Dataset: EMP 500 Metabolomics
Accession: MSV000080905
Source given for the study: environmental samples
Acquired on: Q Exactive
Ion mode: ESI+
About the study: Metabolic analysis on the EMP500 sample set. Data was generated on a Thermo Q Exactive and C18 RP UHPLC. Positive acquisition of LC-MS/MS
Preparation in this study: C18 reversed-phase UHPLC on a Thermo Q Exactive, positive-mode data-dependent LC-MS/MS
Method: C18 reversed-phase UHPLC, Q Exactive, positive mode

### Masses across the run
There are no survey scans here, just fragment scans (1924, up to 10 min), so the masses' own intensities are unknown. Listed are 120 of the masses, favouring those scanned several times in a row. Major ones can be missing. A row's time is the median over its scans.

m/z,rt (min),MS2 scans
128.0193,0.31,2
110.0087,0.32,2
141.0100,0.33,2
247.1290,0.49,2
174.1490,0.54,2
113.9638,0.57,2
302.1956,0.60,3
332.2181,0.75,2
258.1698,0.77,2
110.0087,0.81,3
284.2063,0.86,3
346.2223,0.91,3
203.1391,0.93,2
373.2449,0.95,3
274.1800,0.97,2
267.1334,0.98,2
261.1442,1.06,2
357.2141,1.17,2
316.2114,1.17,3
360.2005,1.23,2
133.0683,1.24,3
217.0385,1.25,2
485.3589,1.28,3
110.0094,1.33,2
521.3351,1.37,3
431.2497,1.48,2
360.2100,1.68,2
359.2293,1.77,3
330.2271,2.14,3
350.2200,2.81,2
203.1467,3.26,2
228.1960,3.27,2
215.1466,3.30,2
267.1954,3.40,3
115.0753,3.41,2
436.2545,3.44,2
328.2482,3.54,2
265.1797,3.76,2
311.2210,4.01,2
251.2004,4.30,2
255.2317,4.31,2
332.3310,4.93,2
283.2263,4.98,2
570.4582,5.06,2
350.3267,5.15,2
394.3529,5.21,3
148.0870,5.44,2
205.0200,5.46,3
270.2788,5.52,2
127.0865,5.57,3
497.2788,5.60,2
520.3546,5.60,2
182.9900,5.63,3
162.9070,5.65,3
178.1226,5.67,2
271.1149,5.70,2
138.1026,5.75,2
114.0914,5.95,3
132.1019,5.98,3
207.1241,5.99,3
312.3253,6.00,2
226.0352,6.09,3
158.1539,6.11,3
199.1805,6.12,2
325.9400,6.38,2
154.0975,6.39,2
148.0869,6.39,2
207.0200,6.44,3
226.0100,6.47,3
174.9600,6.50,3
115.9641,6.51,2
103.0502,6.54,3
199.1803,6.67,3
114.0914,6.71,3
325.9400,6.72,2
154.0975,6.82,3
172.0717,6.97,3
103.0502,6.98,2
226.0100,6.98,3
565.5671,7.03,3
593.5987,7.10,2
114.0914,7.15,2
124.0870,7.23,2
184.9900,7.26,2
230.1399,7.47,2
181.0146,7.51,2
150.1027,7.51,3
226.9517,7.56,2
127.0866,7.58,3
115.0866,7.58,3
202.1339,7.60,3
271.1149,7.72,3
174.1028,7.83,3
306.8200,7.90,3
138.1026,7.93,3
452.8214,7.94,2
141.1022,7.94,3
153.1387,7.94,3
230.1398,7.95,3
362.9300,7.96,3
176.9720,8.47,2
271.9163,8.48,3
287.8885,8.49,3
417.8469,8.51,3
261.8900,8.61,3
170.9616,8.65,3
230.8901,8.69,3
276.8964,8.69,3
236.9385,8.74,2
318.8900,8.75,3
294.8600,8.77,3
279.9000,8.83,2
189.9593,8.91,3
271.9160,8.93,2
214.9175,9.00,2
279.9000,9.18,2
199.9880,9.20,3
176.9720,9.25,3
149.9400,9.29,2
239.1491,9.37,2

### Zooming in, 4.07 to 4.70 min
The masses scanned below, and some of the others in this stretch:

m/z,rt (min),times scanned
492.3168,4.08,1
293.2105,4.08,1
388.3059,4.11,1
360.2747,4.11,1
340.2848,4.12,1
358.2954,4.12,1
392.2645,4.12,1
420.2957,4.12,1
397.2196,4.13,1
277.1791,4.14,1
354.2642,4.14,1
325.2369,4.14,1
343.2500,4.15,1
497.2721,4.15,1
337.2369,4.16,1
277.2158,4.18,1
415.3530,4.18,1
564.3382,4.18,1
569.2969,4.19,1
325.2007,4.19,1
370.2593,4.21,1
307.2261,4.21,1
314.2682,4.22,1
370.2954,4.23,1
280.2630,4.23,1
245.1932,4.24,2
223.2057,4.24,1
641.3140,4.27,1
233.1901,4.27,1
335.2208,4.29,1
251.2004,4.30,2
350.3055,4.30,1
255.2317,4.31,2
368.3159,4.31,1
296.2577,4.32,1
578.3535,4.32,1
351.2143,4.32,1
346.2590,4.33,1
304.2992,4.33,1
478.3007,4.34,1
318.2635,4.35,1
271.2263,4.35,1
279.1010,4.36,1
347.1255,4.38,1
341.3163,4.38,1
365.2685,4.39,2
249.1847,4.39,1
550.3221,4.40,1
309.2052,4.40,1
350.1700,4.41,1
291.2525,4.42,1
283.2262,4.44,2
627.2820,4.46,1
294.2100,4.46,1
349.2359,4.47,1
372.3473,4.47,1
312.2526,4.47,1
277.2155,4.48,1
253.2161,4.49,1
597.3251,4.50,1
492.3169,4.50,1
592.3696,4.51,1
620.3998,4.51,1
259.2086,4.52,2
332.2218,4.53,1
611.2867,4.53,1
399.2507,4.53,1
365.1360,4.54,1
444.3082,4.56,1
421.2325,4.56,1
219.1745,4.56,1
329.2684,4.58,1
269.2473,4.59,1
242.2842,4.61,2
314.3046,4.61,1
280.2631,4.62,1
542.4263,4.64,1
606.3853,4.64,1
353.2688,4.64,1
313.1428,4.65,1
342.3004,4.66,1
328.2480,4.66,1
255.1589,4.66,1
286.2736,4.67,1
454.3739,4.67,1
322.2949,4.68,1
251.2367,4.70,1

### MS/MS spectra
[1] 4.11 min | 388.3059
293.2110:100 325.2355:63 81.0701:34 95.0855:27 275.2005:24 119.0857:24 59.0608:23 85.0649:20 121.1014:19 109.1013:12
Ion formula C21H42NO5+; adduct and structure open. Confidence 0.94. Likely class: Fatty Acyls.
Assigned peaks: 81.0701 C6H9+ | 85.0649 C5H9O+ | 95.0855 C7H11+ | 109.1013 C8H13+ | 119.0857 C9H11+ | 121.1014 C9H13+ | 275.2005 C18H27O2+ | 293.2110 C18H29O3+

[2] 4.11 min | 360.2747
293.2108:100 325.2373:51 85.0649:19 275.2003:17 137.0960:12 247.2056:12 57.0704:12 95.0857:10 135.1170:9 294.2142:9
Ion C19H38NO5+, likely [M+NH4]+ of C19H34O5; structure open. Confidence 0.93.
Assigned peaks: 57.0704 C4H9+ | 85.0649 C5H9O+ | 95.0857 C7H11+ | 135.1170 C10H15+ | 137.0960 C9H13O+ | 247.2056 C17H27O+ | 275.2003 C18H27O2+ | 293.2108 C18H29O3+ | 325.2373 C19H33O4+ loss of H2O + NH3

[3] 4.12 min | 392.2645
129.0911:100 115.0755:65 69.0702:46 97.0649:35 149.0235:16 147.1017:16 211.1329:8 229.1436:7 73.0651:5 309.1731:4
Ion C19H38NO7+, likely [M+NH4]+ of C19H34O7; structure open. Confidence 0.99. Likely class: Fatty Acyls.
Assigned peaks: 69.0702 C5H9+ | 73.0651 C4H9O+ | 97.0649 C6H9O+ | 115.0755 C6H11O2+ | 129.0911 C7H13O2+ | 147.1017 C7H15O3+ | 149.0235 C8H5O3+ | 211.1329 C12H19O3+ | 229.1436 C12H21O4+

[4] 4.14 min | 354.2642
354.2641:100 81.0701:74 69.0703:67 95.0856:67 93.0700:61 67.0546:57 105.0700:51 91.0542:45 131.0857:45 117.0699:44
Ion formula C20H36NO4+; adduct and structure open. Confidence 1.00.
Assigned peaks: 67.0546 C5H7+ | 69.0703 C5H9+ | 81.0701 C6H9+ | 91.0542 C7H7+ | 93.0700 C7H9+ | 95.0856 C7H11+ | 105.0700 C8H9+ | 117.0699 C9H9+ | 131.0857 C10H11+ | 354.2641 C20H36NO4+ (precursor)

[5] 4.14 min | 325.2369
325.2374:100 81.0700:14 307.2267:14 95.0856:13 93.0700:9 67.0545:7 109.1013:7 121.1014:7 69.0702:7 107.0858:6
Comes out with scan 2, and the two masses fit one molecule, C19H34O5, as [M+NH4]+ there and [M+H-H2O]+ here. The ion is then C19H33O4+.
Assigned peaks: 67.0545 C5H7+ | 69.0702 C5H9+ | 81.0700 C6H9+ | 93.0700 C7H9+ | 95.0856 C7H11+ | 107.0858 C8H11+ | 109.1013 C8H13+ | 121.1014 C9H13+ | 307.2267 C19H31O3+ loss of H2O | 325.2374 C19H33O4+ (precursor)

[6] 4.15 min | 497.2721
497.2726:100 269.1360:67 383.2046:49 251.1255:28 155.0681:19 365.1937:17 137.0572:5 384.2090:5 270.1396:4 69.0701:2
Ion C24H42NaO9+, likely [M+Na]+ of C24H42O9; structure open. Confidence 0.98.
Assigned peaks: 137.0572 C6H10NaO2+ | 155.0681 C6H12NaO3+ | 251.1255 C12H20NaO4+ | 269.1360 C12H22NaO5+ | 365.1937 C18H30NaO6+ | 497.2726 C24H42NaO9+ (precursor)

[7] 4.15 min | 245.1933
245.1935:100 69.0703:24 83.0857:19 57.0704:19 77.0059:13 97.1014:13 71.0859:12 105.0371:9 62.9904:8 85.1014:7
Ion C14H29OS+, likely [M+H]+ of C14H28OS; structure open. Confidence 0.80.
Assigned peaks: 57.0704 C4H9+ | 62.9904 CH3OS+ | 69.0703 C5H9+ | 71.0859 C5H11+ | 77.0059 C2H5OS+ | 83.0857 C6H11+ | 85.1014 C6H13+ | 97.1014 C7H13+ | 105.0371 C4H9OS+ | 245.1935 C14H29OS+ (precursor)

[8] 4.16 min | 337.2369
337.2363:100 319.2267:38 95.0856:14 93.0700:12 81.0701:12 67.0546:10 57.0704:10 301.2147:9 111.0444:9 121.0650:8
Ion formula C20H33O4+; adduct and structure open. Confidence 1.00.
Assigned peaks: 57.0704 C4H9+ | 67.0546 C5H7+ | 81.0701 C6H9+ | 93.0700 C7H9+ | 95.0856 C7H11+ | 111.0444 C6H7O2+ | 121.0650 C8H9O+ | 301.2147 C20H29O2+ loss of 2 H2O | 319.2267 C20H31O3+ loss of H2O | 337.2363 C20H33O4+ (precursor)

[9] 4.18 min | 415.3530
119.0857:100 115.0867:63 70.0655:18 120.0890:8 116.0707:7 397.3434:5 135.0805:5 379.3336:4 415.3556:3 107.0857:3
Ion C23H47N2O4+, likely [M+H]+ of C23H46N2O4; structure open. Confidence 0.96. Likely class: Carboxylic acids and derivatives.
Assigned peaks: 70.0655 C4H8N+ | 115.0867 C5H11N2O+ | 116.0707 C5H10NO2+ | 119.0857 C9H11+ | 135.0805 C9H11O+ | 379.3336 C23H43N2O2+ loss of 2 H2O | 397.3434 C23H45N2O3+ loss of H2O | 415.3556 C23H47N2O4+ (precursor)
Structure candidates for C23H46N2O4 [M+H]+, most likely first: 3-hydroxyoctadecanoyl ornithine, CCCCCCCCCCCCCCCC(O)CC(=O)NC(CCCN)C(=O)O (0.19) | something else (0.81)

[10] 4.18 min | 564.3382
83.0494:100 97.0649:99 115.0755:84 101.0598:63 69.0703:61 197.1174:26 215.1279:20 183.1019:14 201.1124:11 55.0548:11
Ion C27H50NO11+, likely [M+NH4]+ of C27H46O11; structure open. Confidence 0.97. Likely class: Carboxylic acids and derivatives.
Assigned peaks: 55.0548 C4H7+ | 69.0703 C5H9+ | 83.0494 C5H7O+ | 97.0649 C6H9O+ | 101.0598 C5H9O2+ | 115.0755 C6H11O2+ | 183.1019 C10H15O3+ | 197.1174 C11H17O3+ | 201.1124 C10H17O4+ | 215.1279 C11H19O4+

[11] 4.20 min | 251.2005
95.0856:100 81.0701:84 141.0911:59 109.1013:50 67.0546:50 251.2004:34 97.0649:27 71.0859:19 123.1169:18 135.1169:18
Ion formula C16H27O2+; adduct and structure open. Confidence 1.00.
Assigned peaks: 67.0546 C5H7+ | 71.0859 C5H11+ | 81.0701 C6H9+ | 95.0856 C7H11+ | 97.0649 C6H9O+ | 109.1013 C8H13+ | 123.1169 C9H15+ | 135.1169 C10H15+ | 141.0911 C8H13O2+ | 251.2004 C16H27O2+ (precursor)

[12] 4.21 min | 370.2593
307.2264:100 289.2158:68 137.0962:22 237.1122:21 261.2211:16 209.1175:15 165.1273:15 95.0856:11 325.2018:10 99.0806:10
Ion C20H36NO5+, likely [M+NH4]+ of C20H32O5; structure open. Confidence 0.93.
Assigned peaks: 95.0856 C7H11+ | 99.0806 C6H11O+ | 137.0962 C9H13O+ | 165.1273 C11H17O+ | 209.1175 C12H17O3+ | 261.2211 C18H29O+ | 289.2158 C19H29O2+ | 307.2264 C19H31O3+ loss of CH5NO2 | 325.2018 C18H29O5+ loss of C2H7N

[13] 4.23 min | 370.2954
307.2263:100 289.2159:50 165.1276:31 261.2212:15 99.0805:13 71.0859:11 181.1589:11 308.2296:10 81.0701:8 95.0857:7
Ion C21H40NO4+, likely [M+NH4]+ of C21H36O4; structure open. Confidence 0.94.
Assigned peaks: 71.0859 C5H11+ | 81.0701 C6H9+ | 95.0857 C7H11+ | 99.0805 C6H11O+ | 165.1276 C11H17O+ | 181.1589 C12H21O+ | 261.2212 C18H29O+ | 289.2159 C19H29O2+ | 307.2263 C19H31O3+

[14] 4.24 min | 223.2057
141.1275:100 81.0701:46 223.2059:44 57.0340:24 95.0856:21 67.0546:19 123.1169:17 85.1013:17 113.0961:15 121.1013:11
Ion formula C15H27O+; adduct and structure open. Confidence 1.00.
Assigned peaks: 57.0340 C3H5O+ | 67.0546 C5H7+ | 81.0701 C6H9+ | 85.1013 C6H13+ | 95.0856 C7H11+ | 113.0961 C7H13O+ | 121.1013 C9H13+ | 123.1169 C9H15+ | 141.1275 C9H17O+ loss of C6H10 | 223.2059 C15H27O+ (precursor)

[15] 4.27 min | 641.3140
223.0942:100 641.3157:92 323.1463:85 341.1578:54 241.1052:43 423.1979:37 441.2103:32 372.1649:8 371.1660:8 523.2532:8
Ion C30H50NaO13+, likely [M+Na]+ of C30H50O13; structure open. Confidence 0.96. Likely class: Carboxylic acids and derivatives.
Assigned peaks: 223.0942 C10H16NaO4+ | 241.1052 C10H18NaO5+ | 323.1463 C15H24NaO6+ | 371.1660 C16H28NaO8+ | 423.1979 C20H32NaO8+ | 641.3157 C30H50NaO13+ (precursor)

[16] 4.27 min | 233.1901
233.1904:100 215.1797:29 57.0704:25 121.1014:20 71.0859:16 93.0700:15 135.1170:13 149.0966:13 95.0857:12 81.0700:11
Ion formula C16H25O+; adduct and structure open. Confidence 1.00.
Assigned peaks: 57.0704 C4H9+ | 71.0859 C5H11+ | 81.0700 C6H9+ | 93.0700 C7H9+ | 95.0857 C7H11+ | 121.1014 C9H13+ | 135.1170 C10H15+ loss of C6H10O | 149.0966 C10H13O+ loss of C6H12 | 215.1797 C16H23+ loss of H2O | 233.1904 C16H25O+ (precursor)

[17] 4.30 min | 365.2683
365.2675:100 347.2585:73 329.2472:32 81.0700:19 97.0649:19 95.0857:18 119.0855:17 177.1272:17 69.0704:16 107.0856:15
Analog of Muronic acid (C=C1C(=O)OC(CCCCCCCCCCCCCC(C)=O)C1C(=O)O); mass difference -1.9793, +CH2 -O. That gives C22H36O4 ([M+H]+). The link is tentative.
Assigned peaks: 69.0704 C5H9+ | 81.0700 C6H9+ | 95.0857 C7H11+ | 97.0649 C6H9O+ | 107.0856 C8H11+ | 119.0855 C9H11+ | 329.2472 C22H33O2+ loss of 2 H2O | 347.2585 C22H35O3+ loss of H2O | 365.2675 C22H37O4+ (precursor)

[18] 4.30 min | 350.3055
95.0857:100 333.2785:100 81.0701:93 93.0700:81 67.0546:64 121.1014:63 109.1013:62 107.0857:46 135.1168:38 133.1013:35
Ion formula C22H40NO2+; adduct and structure open. Confidence 1.00.
Assigned peaks: 67.0546 C5H7+ | 81.0701 C6H9+ | 93.0700 C7H9+ | 95.0857 C7H11+ | 107.0857 C8H11+ | 109.1013 C8H13+ | 121.1014 C9H13+ | 133.1013 C10H13+ | 135.1168 C10H15+ | 333.2785 C22H37O2+ loss of NH3

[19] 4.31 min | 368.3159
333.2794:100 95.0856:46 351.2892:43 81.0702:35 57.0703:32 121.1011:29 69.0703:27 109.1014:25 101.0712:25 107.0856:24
Ion formula C22H42NO3+; adduct and structure open. Confidence 1.00.
Assigned peaks: 57.0703 C4H9+ | 69.0703 C5H9+ | 81.0702 C6H9+ | 95.0856 C7H11+ | 107.0856 C8H11+ | 109.1014 C8H13+ | 121.1011 C9H13+ | 333.2794 C22H37O2+ loss of H2O + NH3 | 351.2892 C22H39O3+ loss of NH3

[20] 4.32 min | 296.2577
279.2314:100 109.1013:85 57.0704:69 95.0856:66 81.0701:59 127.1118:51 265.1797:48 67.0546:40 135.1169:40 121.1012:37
Ion formula C18H34NO2+; adduct and structure open. Confidence 1.00.
Assigned peaks: 57.0704 C4H9+ | 67.0546 C5H7+ | 81.0701 C6H9+ | 95.0856 C7H11+ | 109.1013 C8H13+ | 121.1012 C9H13+ | 127.1118 C8H15O+ | 135.1169 C10H15+ | 279.2314 C18H31O2+ loss of NH3

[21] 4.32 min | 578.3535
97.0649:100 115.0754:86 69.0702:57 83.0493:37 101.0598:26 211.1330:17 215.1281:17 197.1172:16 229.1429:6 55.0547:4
Ion C28H52NO11+, likely [M+NH4]+ of C28H48O11; structure open. Confidence 0.96. Likely class: Carboxylic acids and derivatives.
Assigned peaks: 55.0547 C4H7+ | 69.0702 C5H9+ | 83.0493 C5H7O+ | 97.0649 C6H9O+ | 101.0598 C5H9O2+ | 115.0754 C6H11O2+ | 197.1172 C11H17O3+ | 211.1330 C12H19O3+ | 215.1281 C11H19O4+ | 229.1429 C12H21O4+

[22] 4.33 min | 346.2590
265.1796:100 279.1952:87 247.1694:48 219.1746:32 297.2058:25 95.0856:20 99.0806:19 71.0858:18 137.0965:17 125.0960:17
Ion C18H36NO5+, likely [M+NH4]+ of C18H32O5; structure open. Confidence 0.99.
Assigned peaks: 71.0858 C5H11+ | 95.0856 C7H11+ | 99.0806 C6H11O+ | 125.0960 C8H13O+ | 137.0965 C9H13O+ | 219.1746 C15H23O+ | 247.1694 C16H23O2+ | 265.1796 C16H25O3+ | 279.1952 C17H27O3+ | 297.2058 C17H29O4+

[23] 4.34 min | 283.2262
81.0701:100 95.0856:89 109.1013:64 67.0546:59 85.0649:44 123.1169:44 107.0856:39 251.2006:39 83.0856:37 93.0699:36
Ion formula C17H31O3+; adduct and structure open. Confidence 0.99.
Assigned peaks: 67.0546 C5H7+ | 81.0701 C6H9+ | 83.0856 C6H11+ | 85.0649 C5H9O+ | 93.0699 C7H9+ | 95.0856 C7H11+ | 107.0856 C8H11+ | 109.1013 C8H13+ | 123.1169 C9H15+ | 251.2006 C16H27O2+ loss of CH4O

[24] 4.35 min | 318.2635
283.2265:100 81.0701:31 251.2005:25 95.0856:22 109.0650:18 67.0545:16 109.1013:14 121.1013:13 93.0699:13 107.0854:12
Ion C17H36NO4+, likely [M+NH4]+ of C17H32O4; structure open. Confidence 0.96.
Assigned peaks: 67.0545 C5H7+ | 81.0701 C6H9+ | 93.0699 C7H9+ | 95.0856 C7H11+ | 107.0854 C8H11+ | 109.0650 C7H9O+ | 109.1013 C8H13+ | 121.1013 C9H13+ | 251.2005 C16H27O2+ | 283.2265 C17H31O3+ loss of H2O + NH3

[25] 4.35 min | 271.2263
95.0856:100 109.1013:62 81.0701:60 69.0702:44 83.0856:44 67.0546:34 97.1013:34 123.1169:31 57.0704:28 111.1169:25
Ion formula C16H31O3+; adduct and structure open. Confidence 0.99.
Assigned peaks: 57.0704 C4H9+ | 67.0546 C5H7+ | 69.0702 C5H9+ | 81.0701 C6H9+ | 83.0856 C6H11+ | 95.0856 C7H11+ | 97.1013 C7H13+ | 109.1013 C8H13+ | 111.1169 C8H15+ | 123.1169 C9H15+
Structure candidates for C16H30O3 [M+H]+, most likely first: 9-Oxohexadecanoic acid, CCCCCCCC(=O)CCCCCCCC(=O)O (0.20) | 10-keto palmitic acid, CCCCCCC(=O)CCCCCCCCC(=O)O (0.05) | something else (0.75)

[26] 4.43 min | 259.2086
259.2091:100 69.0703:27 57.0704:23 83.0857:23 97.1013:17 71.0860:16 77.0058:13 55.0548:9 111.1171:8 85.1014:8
Tentative composition C15H31OS+. Confidence 0.59.
Assigned peaks: 55.0548 C4H7+ | 57.0704 C4H9+ | 69.0703 C5H9+ | 71.0860 C5H11+ | 77.0058 C2H5OS+ | 83.0857 C6H11+ | 85.1014 C6H13+ | 97.1013 C7H13+ | 111.1171 C8H15+ | 259.2091 C15H31OS+ (precursor)
Structure candidates for C15H30OS [M+H]+, most likely first: 1-sulfinylpentadecane, CCCCCCCCCCCCCCC=S=O (0.10) | something else (0.90)

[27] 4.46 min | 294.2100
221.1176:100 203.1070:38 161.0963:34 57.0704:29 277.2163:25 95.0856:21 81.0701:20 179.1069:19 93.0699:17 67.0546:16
By mass alone: 93.0699 C7H9+, 81.0701 C6H9+, 67.0546 C5H7+, 57.0704 C4H9+. No formula scored well. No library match.

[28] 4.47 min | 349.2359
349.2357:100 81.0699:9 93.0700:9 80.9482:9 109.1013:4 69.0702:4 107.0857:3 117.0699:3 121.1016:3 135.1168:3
Tentative composition C21H33O4+. A better scan would help confirm this. Confidence 0.78.
Assigned peaks: 69.0702 C5H9+ | 81.0699 C6H9+ | 93.0700 C7H9+ | 107.0857 C8H11+ | 109.1013 C8H13+ | 117.0699 C9H9+ | 121.1016 C9H13+ | 135.1168 C10H15+ | 349.2357 C21H33O4+ (precursor)

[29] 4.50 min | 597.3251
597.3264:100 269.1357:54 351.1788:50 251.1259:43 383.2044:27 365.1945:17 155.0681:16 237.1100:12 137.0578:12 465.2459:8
Ion C29H50NaO11+, likely [M+Na]+ of C29H50O11; structure open. Confidence 0.89. Likely class: Carboxylic acids and derivatives. This ion alone may not settle the call.
Assigned peaks: 137.0578 C6H10NaO2+ | 155.0681 C6H12NaO3+ | 237.1100 C11H18NaO4+ | 251.1259 C12H20NaO4+ | 269.1357 C12H22NaO5+ | 465.2459 C23H38NaO8+ | 597.3264 C29H50NaO11+ (precursor)

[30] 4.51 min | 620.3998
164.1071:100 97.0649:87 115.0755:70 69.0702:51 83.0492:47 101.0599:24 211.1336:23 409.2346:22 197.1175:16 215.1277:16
By mass alone: 69.0702 C5H9+. No formula scored well. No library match.

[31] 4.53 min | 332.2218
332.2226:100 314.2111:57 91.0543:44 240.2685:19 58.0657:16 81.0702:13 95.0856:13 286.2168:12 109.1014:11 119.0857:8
Tentative composition C20H30NO3+. Confidence 0.83.
Assigned peaks: 58.0657 C3H8N+ | 81.0702 C6H9+ | 91.0543 C7H7+ | 95.0856 C7H11+ | 109.1014 C8H13+ | 119.0857 C9H11+ | 286.2168 C19H28NO+ loss of CH2O2 | 314.2111 C20H28NO2+ loss of H2O | 332.2226 C20H30NO3+ (precursor)

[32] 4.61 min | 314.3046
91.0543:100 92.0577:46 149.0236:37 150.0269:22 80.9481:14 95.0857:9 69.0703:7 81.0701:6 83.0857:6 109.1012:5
Ion formula C19H40NO2+; adduct and structure open. A better scan would help confirm this. Much of the strong signal is not assigned to this ion.

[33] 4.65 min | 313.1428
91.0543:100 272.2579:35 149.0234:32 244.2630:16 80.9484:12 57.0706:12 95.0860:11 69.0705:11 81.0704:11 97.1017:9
Tentatively Benzyl butyl phthalate, CCCCOC(=O)c1ccccc1C(=O)OCc1ccccc1 or a related isomer (C19H20O4, [M+H]+). Confidence 0.52. Likely class: Benzene and substituted derivatives.
Assigned peaks: 57.0706 C4H9+ | 69.0705 C5H9+ | 81.0704 C6H9+ | 91.0543 C7H7+ | 95.0860 C7H11+ | 97.1017 C7H13+ | 149.0234 C8H5O3+
Structure candidates for C19H20O4 [M+H]+, most likely first: Benzyl butyl phthalate, CCCCOC(=O)c1ccccc1C(=O)OCc1ccccc1 (0.17) | something else (0.83)

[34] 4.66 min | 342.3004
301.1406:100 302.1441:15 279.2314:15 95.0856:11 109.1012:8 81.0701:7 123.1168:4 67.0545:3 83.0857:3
Ion C20H40NO3+, likely [M+NH4]+ of C20H36O3; structure open. Much of the strong signal is not assigned to this ion.

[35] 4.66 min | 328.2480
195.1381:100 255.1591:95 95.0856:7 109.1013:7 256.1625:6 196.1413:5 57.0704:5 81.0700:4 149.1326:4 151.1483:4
Ion C18H34NO4+, likely [M+NH4]+ of C18H30O4; structure open. Confidence 0.88.
Assigned peaks: 57.0704 C4H9+ | 95.0856 C7H11+ | 109.1013 C8H13+ | 195.1381 C12H19O2+ | 255.1591 C14H23O4+ loss of C4H11N

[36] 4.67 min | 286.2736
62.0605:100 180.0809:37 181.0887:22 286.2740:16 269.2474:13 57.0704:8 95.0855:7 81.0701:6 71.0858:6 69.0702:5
[M+H]+ of NAE 15:0, C17H35NO2 (rule-based lipid annotation). The spectrum gives chain length, not branching or attachment site.
Assigned peaks: 57.0704 C4H9+ | 62.0605 C2H8NO+ | 69.0702 C5H9+ | 71.0858 C5H11+ | 81.0701 C6H9+ | 95.0855 C7H11+ | 269.2474 C17H33O2+ loss of NH3 | 286.2740 C17H36NO2+ (precursor)

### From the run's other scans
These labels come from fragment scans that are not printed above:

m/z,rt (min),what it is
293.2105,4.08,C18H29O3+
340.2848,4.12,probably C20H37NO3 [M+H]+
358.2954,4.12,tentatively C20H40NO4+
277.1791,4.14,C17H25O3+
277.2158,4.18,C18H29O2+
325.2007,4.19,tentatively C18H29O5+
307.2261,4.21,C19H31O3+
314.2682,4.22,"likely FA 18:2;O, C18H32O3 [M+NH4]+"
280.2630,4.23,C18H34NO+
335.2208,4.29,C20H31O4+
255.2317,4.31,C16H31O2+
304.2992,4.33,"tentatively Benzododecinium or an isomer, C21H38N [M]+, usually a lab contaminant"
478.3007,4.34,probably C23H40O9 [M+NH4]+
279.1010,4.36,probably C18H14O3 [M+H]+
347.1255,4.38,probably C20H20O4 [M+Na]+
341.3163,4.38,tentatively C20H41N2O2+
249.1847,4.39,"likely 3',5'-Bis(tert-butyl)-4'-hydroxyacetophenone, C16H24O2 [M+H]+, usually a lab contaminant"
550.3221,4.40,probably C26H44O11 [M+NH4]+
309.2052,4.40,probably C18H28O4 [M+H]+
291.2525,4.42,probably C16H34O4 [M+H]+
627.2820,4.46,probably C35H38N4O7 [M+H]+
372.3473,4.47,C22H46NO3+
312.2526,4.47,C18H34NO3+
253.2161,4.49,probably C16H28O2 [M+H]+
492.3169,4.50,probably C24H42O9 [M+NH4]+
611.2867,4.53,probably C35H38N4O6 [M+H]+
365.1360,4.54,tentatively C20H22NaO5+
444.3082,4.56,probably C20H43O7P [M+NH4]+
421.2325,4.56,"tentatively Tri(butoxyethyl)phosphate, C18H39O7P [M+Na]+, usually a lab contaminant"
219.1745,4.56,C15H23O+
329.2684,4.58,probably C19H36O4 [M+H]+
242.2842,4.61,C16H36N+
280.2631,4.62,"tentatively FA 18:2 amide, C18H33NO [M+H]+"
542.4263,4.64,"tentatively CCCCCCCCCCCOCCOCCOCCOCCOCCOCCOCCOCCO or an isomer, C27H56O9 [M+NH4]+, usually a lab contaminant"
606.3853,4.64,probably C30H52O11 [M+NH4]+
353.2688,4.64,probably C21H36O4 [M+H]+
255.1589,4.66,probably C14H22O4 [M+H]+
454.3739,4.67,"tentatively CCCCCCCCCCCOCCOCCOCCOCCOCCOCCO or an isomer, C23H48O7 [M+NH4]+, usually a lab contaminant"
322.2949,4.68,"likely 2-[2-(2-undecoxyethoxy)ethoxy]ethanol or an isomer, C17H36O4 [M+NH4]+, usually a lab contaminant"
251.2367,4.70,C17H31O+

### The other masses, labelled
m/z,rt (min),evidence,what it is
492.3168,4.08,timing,probably [M+NH4]+ of the molecule that gives 497.2721 (C24H42O9)
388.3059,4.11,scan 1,C21H42NO5+
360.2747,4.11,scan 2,probably C19H34O5 [M+NH4]+
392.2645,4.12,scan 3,probably C19H34O7 [M+NH4]+
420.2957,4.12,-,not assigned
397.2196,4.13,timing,probably [M+Na]+ of the molecule that gives 392.2645 (C19H34O7)
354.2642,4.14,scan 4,C20H36NO4+
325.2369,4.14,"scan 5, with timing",probably [M+H-H2O]+ of the molecule that gives 360.2747 (C19H34O5)
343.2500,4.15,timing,probably [M+H]+ of the molecule that gives 360.2747 (C19H34O5)
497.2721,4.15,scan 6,probably C24H42O9 [M+Na]+
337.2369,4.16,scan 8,C20H33O4+
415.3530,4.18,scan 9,probably C23H46N2O4 [M+H]+
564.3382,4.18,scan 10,probably C27H46O11 [M+NH4]+
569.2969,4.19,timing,probably [M+Na]+ of the molecule that gives 564.3382 (C27H46O11)
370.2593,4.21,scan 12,probably C20H32O5 [M+NH4]+
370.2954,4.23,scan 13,probably C21H36O4 [M+NH4]+
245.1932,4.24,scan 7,probably C14H28OS [M+H]+
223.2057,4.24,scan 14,C15H27O+
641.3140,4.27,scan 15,probably C30H50O13 [M+Na]+
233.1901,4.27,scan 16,C16H25O+
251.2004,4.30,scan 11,C16H27O2+
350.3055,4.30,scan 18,C22H40NO2+
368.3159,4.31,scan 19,C22H42NO3+
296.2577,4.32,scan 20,C18H34NO2+
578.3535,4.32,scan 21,probably C28H48O11 [M+NH4]+
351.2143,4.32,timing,probably [M+Na]+ of the molecule that gives 346.2590 (C18H32O5)
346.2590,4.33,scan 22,probably C18H32O5 [M+NH4]+
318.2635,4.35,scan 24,probably C17H32O4 [M+NH4]+
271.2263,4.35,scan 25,C16H31O3+
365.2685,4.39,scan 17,probably C22H36O4 [M+H]+
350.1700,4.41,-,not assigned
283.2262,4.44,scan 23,C17H31O3+
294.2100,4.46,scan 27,not assigned
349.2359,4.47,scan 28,tentatively C21H33O4+
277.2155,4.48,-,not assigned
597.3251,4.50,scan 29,probably C29H50O11 [M+Na]+
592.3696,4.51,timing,probably [M+NH4]+ of the molecule that gives 597.3251 (C29H50O11)
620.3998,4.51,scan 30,not assigned
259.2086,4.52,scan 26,tentatively C15H31OS+
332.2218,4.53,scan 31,tentatively C20H30NO3+
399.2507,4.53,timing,"probably [M+H]+ of the molecule that gives 421.2325 (tentatively Tri(butoxyethyl)phosphate), usually a lab contaminant"
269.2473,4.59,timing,probably [M+H-NH3]+ of the molecule that gives 286.2736 (NAE 15:0)
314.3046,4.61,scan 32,probably C19H40NO2+ (the spectrum may be mixed)
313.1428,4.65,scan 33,"tentatively Benzyl butyl phthalate or an isomer, C19H20O4 [M+H]+, usually a lab contaminant"
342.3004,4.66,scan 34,probably C20H36O3 [M+NH4]+ (the spectrum may be mixed)
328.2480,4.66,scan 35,probably C18H30O4 [M+NH4]+
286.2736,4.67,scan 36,"NAE 15:0, C17H35NO2 [M+H]+"

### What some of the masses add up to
- At 4.11 min, 3 masses probably come from one molecule, C19H34O5: 360.2747 [M+NH4]+, 343.2500 [M+H]+ and 325.2369 [M+H-H2O]+.
- At 4.12 min, 2 masses probably come from one molecule, C19H34O7: 392.2645 [M+NH4]+ and 397.2196 [M+Na]+.
- At 4.15 min, 2 masses probably come from one molecule, C24H42O9: 497.2721 [M+Na]+ and 492.3168 [M+NH4]+.
- At 4.18 min, 2 masses probably come from one molecule, C27H46O11: 564.3382 [M+NH4]+ and 569.2969 [M+Na]+.
- At 4.33 min, 2 masses probably come from one molecule, C18H32O5: 346.2590 [M+NH4]+ and 351.2143 [M+Na]+.
- At 4.50 min, 2 masses probably come from one molecule, C29H50O11: 597.3251 [M+Na]+ and 592.3696 [M+NH4]+.
- At 4.56 min, 2 masses probably come from one molecule, tentatively Tri(butoxyethyl)phosphate (C18H39O7P), usually a lab contaminant: 421.2325 [M+Na]+ and 399.2507 [M+H]+.
- At 4.67 min, 2 masses probably come from one molecule, NAE 15:0 (C17H35NO2): 286.2736 [M+H]+ and 269.2473 [M+H-NH3]+.